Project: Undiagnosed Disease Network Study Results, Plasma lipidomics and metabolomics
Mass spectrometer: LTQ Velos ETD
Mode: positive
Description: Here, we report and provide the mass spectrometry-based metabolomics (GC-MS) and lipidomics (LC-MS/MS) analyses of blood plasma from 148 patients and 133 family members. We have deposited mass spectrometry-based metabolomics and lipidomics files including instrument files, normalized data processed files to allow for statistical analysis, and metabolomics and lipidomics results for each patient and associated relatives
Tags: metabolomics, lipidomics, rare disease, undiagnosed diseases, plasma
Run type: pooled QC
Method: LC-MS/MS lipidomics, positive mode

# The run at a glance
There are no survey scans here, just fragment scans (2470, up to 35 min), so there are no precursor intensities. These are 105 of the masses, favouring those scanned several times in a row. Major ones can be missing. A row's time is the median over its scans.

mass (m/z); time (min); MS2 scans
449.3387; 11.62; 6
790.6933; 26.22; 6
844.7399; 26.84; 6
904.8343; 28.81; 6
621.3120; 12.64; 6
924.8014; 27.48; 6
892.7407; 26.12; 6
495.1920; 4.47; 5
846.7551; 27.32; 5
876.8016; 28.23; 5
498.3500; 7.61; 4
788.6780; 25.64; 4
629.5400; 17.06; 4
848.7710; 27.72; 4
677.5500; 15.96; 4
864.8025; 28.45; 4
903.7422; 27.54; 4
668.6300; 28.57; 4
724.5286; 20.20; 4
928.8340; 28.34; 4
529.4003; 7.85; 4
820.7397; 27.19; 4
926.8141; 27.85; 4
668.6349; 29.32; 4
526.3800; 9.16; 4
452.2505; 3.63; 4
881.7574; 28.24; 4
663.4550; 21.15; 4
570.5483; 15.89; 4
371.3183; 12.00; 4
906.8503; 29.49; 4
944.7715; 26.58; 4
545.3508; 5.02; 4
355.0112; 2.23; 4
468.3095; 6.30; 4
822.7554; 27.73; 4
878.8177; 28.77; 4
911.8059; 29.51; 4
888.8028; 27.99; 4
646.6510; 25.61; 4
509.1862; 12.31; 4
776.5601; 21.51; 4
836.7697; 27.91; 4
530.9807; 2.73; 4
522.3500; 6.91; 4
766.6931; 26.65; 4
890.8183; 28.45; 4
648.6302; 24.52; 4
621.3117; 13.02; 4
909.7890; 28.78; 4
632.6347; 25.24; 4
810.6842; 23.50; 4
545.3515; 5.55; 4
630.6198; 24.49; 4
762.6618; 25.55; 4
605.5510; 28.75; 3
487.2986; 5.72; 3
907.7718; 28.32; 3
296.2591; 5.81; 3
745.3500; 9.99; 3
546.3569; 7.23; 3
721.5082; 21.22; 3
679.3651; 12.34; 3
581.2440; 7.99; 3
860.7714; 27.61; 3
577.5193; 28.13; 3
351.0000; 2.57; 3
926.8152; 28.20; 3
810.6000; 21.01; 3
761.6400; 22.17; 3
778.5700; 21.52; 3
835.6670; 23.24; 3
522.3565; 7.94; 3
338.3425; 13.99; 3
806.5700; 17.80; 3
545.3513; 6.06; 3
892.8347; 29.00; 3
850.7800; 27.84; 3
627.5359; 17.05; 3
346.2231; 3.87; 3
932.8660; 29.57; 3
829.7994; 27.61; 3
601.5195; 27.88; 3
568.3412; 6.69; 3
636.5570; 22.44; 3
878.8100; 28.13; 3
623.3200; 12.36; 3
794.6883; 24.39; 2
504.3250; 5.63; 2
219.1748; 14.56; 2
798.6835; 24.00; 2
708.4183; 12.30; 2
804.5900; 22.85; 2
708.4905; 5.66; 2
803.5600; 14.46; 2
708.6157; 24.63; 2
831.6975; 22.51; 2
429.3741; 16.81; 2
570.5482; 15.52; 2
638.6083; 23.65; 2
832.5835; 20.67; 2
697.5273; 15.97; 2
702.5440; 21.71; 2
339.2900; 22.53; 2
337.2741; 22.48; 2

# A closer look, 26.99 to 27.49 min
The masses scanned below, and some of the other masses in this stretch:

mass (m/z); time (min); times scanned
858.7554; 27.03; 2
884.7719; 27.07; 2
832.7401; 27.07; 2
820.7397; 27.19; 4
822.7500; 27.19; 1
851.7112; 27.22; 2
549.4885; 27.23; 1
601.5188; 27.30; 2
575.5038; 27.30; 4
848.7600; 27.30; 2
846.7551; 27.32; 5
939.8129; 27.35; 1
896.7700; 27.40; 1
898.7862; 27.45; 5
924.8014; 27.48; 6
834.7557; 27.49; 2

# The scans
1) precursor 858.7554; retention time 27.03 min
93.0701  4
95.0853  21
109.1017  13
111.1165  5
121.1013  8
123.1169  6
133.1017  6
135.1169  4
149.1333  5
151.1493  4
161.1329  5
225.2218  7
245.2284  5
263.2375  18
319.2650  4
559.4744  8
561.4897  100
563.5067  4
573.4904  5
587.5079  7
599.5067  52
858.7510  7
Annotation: Level 3: TG 51:4 | C54H96O6 | [M+NH4]+. Sum composition; the individual chains are not resolved.
Peaks:
  858.7510: C54H100NO6+ (precursor)
  599.5067: C39H67O4+
  587.5079: C38H67O4+
  573.4904: C37H65O4+
  561.4897: C36H65O4+
  559.4744: C36H63O4+
  319.2650: C21H35O2+
  263.2375: C18H31O+
  225.2218: C15H29O+
  161.1329: C12H17+
  151.1493: C11H19+
  149.1333: C11H17+
  135.1169: C10H15+
  133.1017: C10H13+
  123.1169: C9H15+
  121.1013: C9H13+
  111.1165: C8H15+
  109.1017: C8H13+
  95.0853: C7H11+
  93.0701: C7H9+

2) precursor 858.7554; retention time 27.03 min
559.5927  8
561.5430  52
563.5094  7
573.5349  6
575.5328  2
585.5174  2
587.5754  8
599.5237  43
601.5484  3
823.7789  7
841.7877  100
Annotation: Best ion formula, uncertain: C54H100NO6+. Much of the strong signal is not assigned to this ion.

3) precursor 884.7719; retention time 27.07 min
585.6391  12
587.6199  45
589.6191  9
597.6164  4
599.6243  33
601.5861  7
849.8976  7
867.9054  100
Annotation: Best ion formula, uncertain: C56H102NO6+. Much of the strong signal is not assigned to this ion.

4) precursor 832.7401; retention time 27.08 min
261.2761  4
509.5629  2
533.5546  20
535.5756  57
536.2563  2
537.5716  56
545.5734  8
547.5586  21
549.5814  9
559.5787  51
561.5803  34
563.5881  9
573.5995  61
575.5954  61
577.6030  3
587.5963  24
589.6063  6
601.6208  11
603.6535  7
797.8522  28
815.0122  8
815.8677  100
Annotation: Best ion formula, uncertain: C52H98NO6+.

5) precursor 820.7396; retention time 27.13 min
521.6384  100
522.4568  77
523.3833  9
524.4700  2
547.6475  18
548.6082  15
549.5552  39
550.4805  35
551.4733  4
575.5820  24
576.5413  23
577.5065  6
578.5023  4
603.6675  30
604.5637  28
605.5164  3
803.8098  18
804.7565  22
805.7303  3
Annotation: Best ion formula, uncertain: C51H98NO6+.

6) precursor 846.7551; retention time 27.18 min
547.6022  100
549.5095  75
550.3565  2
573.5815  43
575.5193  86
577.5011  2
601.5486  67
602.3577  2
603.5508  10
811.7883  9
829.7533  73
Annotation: Best ion formula, uncertain: C53H100NO6+.

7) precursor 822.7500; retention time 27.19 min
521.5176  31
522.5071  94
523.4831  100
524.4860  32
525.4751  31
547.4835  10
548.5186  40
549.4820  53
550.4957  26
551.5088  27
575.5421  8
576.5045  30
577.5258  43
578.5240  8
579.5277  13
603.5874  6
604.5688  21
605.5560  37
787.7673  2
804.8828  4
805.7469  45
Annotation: Best ion formula, uncertain: C51H98NO6+. What was isolated is the M+2 isotope of that ion.

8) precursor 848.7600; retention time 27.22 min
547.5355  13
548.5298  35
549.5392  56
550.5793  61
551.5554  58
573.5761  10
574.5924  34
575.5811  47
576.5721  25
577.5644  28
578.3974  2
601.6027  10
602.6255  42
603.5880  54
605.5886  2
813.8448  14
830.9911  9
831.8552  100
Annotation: Best ion formula, uncertain: C53H100NO6+. What was isolated is the M+2 isotope of that ion.

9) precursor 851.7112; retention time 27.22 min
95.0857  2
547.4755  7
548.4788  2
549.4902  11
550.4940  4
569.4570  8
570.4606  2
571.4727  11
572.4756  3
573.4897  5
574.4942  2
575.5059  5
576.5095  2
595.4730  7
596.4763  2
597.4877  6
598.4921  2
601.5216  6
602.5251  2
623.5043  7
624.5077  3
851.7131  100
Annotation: Ion C53H96NaO6+, likely [M+Na]+ of C53H96O6; structure open. Class: Glycerolipids.
Peaks:
  851.7131: C53H96NaO6+ (precursor)
  623.5043: C39H68NaO4+
  601.5216: C39H69O4+
  595.4730: C37H64NaO4+
  575.5059: C37H67O4+
  549.4902: C35H65O4+
  547.4755: C35H63O4+
  95.0857: C7H11+

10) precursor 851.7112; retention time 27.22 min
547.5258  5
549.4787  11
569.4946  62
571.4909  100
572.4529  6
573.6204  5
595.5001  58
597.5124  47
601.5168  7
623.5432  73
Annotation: The ion is C53H96NaO6+. Class: Glycerolipids. This scan alone may not settle the call.
Peaks:
  623.5432: C42H71O3+
  601.5168: C37H70NaO4+
  597.5124: C36H69O6+
  547.5258: C40H67+

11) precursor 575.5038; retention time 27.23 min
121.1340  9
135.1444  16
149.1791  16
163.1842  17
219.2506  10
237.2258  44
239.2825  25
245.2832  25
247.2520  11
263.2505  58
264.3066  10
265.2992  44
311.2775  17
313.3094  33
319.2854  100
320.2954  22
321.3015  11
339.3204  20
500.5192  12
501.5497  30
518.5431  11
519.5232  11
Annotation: The ion is C37H67O4+. This scan alone may not settle the call.

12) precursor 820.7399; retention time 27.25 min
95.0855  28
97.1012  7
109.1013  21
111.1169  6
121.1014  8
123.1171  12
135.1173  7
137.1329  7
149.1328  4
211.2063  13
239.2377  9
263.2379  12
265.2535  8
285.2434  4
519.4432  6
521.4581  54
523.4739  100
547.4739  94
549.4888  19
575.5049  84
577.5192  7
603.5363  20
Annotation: triacylglycerol; TG 48:2; C51H94O6; [M+NH4]+.
Peaks:
  603.5363: C39H71O4+
  577.5192: C37H69O4+
  575.5049: C37H67O4+
  549.4888: C35H65O4+
  547.4739: C35H63O4+
  523.4739: C33H63O4+
  521.4581: C33H61O4+
  519.4432: C33H59O4+
  285.2434: C17H33O3+
  265.2535: C18H33O+
  263.2379: C18H31O+
  239.2377: C16H31O+
  211.2063: C14H27O+
  149.1328: C11H17+
  137.1329: C10H17+
  135.1173: C10H15+
  123.1171: C9H15+
  121.1014: C9H13+
  111.1169: C8H15+
  109.1013: C8H13+
  97.1012: C7H13+
  95.0855: C7H11+

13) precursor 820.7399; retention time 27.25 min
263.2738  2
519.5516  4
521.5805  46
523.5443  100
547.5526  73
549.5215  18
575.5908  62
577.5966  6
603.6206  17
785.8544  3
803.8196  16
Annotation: Best ion formula, uncertain: C51H98NO6+. This scan alone may not settle the call.

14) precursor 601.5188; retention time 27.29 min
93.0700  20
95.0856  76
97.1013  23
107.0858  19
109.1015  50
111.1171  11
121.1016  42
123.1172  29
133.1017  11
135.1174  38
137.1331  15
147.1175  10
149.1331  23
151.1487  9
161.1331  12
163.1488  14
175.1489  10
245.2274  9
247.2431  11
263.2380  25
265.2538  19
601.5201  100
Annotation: Ion C39H69O4+, likely [M+H-H2O]+ of C39H70O5; structure open.
Peaks:
  601.5201: C39H69O4+ (precursor)
  265.2538: C18H33O+
  263.2380: C18H31O+
  247.2431: C18H31+
  245.2274: C18H29+
  175.1489: C13H19+
  163.1488: C12H19+
  161.1331: C12H17+
  151.1487: C11H19+
  149.1331: C11H17+
  147.1175: C11H15+
  137.1331: C10H17+
  135.1174: C10H15+
  133.1017: C10H13+
  123.1172: C9H15+
  121.1016: C9H13+
  111.1171: C8H15+
  109.1015: C8H13+
  107.0858: C8H11+
  97.1013: C7H13+
  95.0856: C7H11+
  93.0700: C7H9+

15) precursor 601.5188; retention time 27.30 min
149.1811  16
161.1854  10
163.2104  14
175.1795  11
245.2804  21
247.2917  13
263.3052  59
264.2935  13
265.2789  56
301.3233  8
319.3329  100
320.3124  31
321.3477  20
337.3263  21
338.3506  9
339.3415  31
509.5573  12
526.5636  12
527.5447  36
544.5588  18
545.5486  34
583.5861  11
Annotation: Best ion formula, uncertain: C39H69O4+. This scan alone may not settle the call.

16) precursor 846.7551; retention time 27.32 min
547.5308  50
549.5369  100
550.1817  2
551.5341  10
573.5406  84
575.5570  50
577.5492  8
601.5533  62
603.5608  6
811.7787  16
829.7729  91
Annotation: The ion is C53H100NO6+. This scan alone may not settle the call.

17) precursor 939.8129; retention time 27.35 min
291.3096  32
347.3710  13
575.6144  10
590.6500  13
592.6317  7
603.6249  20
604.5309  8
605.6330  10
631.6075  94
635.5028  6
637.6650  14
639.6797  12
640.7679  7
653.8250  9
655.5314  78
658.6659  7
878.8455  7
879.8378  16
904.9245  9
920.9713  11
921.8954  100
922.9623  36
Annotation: Best ion formula, uncertain: C59H107N2O6+. Another ion of the same compound would help confirm this.
Peaks:
  655.5314: C42H71O5+
  635.5028: C37H67N2O6+
  631.6075: C45H77N+•
  605.6330: C40H81N2O+
  604.5309: C38H70NO4+
  575.6144: C40H79O+

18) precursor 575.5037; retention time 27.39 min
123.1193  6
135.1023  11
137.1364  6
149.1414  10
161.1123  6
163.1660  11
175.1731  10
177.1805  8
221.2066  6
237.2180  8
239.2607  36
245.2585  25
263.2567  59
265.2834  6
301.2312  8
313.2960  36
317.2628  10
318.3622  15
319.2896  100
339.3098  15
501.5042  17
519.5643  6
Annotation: The ion is C37H67O4+. This scan alone may not settle the call.

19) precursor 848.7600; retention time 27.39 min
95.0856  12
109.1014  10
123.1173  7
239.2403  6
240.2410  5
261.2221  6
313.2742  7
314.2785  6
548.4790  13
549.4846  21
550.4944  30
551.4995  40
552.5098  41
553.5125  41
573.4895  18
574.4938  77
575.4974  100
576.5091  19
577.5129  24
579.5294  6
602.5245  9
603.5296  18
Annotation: The ion is C53H100NO6+. What was isolated is the M+2 isotope of that ion.

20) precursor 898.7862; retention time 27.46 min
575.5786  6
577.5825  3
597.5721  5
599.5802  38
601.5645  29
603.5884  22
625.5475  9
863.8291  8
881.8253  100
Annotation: Best ion formula, uncertain: C57H104NO6+. Much of the strong signal is not assigned to this ion.

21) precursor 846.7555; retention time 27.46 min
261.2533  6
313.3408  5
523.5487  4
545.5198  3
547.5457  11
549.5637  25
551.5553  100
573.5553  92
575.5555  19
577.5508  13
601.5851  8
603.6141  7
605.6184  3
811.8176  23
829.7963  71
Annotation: The ion is C53H100NO6+. This scan alone may not settle the call.

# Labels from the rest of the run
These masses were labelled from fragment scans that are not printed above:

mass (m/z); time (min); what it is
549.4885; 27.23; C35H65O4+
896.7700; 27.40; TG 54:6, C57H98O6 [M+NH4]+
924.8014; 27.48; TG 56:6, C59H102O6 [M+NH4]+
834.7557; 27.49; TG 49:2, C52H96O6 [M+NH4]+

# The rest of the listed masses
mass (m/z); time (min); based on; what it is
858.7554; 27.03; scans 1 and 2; TG 51:4, C54H96O6 [M+NH4]+
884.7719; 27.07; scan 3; tentatively C56H102NO6+ (the spectrum may be mixed)
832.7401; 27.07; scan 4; tentatively C52H98NO6+
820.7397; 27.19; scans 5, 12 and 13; TG 48:2, C51H94O6 [M+NH4]+
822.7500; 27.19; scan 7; perhaps an isotope peak of C51H98NO6+
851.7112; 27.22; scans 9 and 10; probably C53H96O6 [M+Na]+
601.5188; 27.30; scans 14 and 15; probably C39H70O5 [M+H-H2O]+
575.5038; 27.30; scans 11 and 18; probably C37H67O4+
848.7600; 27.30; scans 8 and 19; perhaps an isotope peak of C53H100NO6+
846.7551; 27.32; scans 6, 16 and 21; tentatively C53H100NO6+
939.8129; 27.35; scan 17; tentatively C59H107N2O6+
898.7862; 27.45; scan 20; tentatively C57H104NO6+ (the spectrum may be mixed)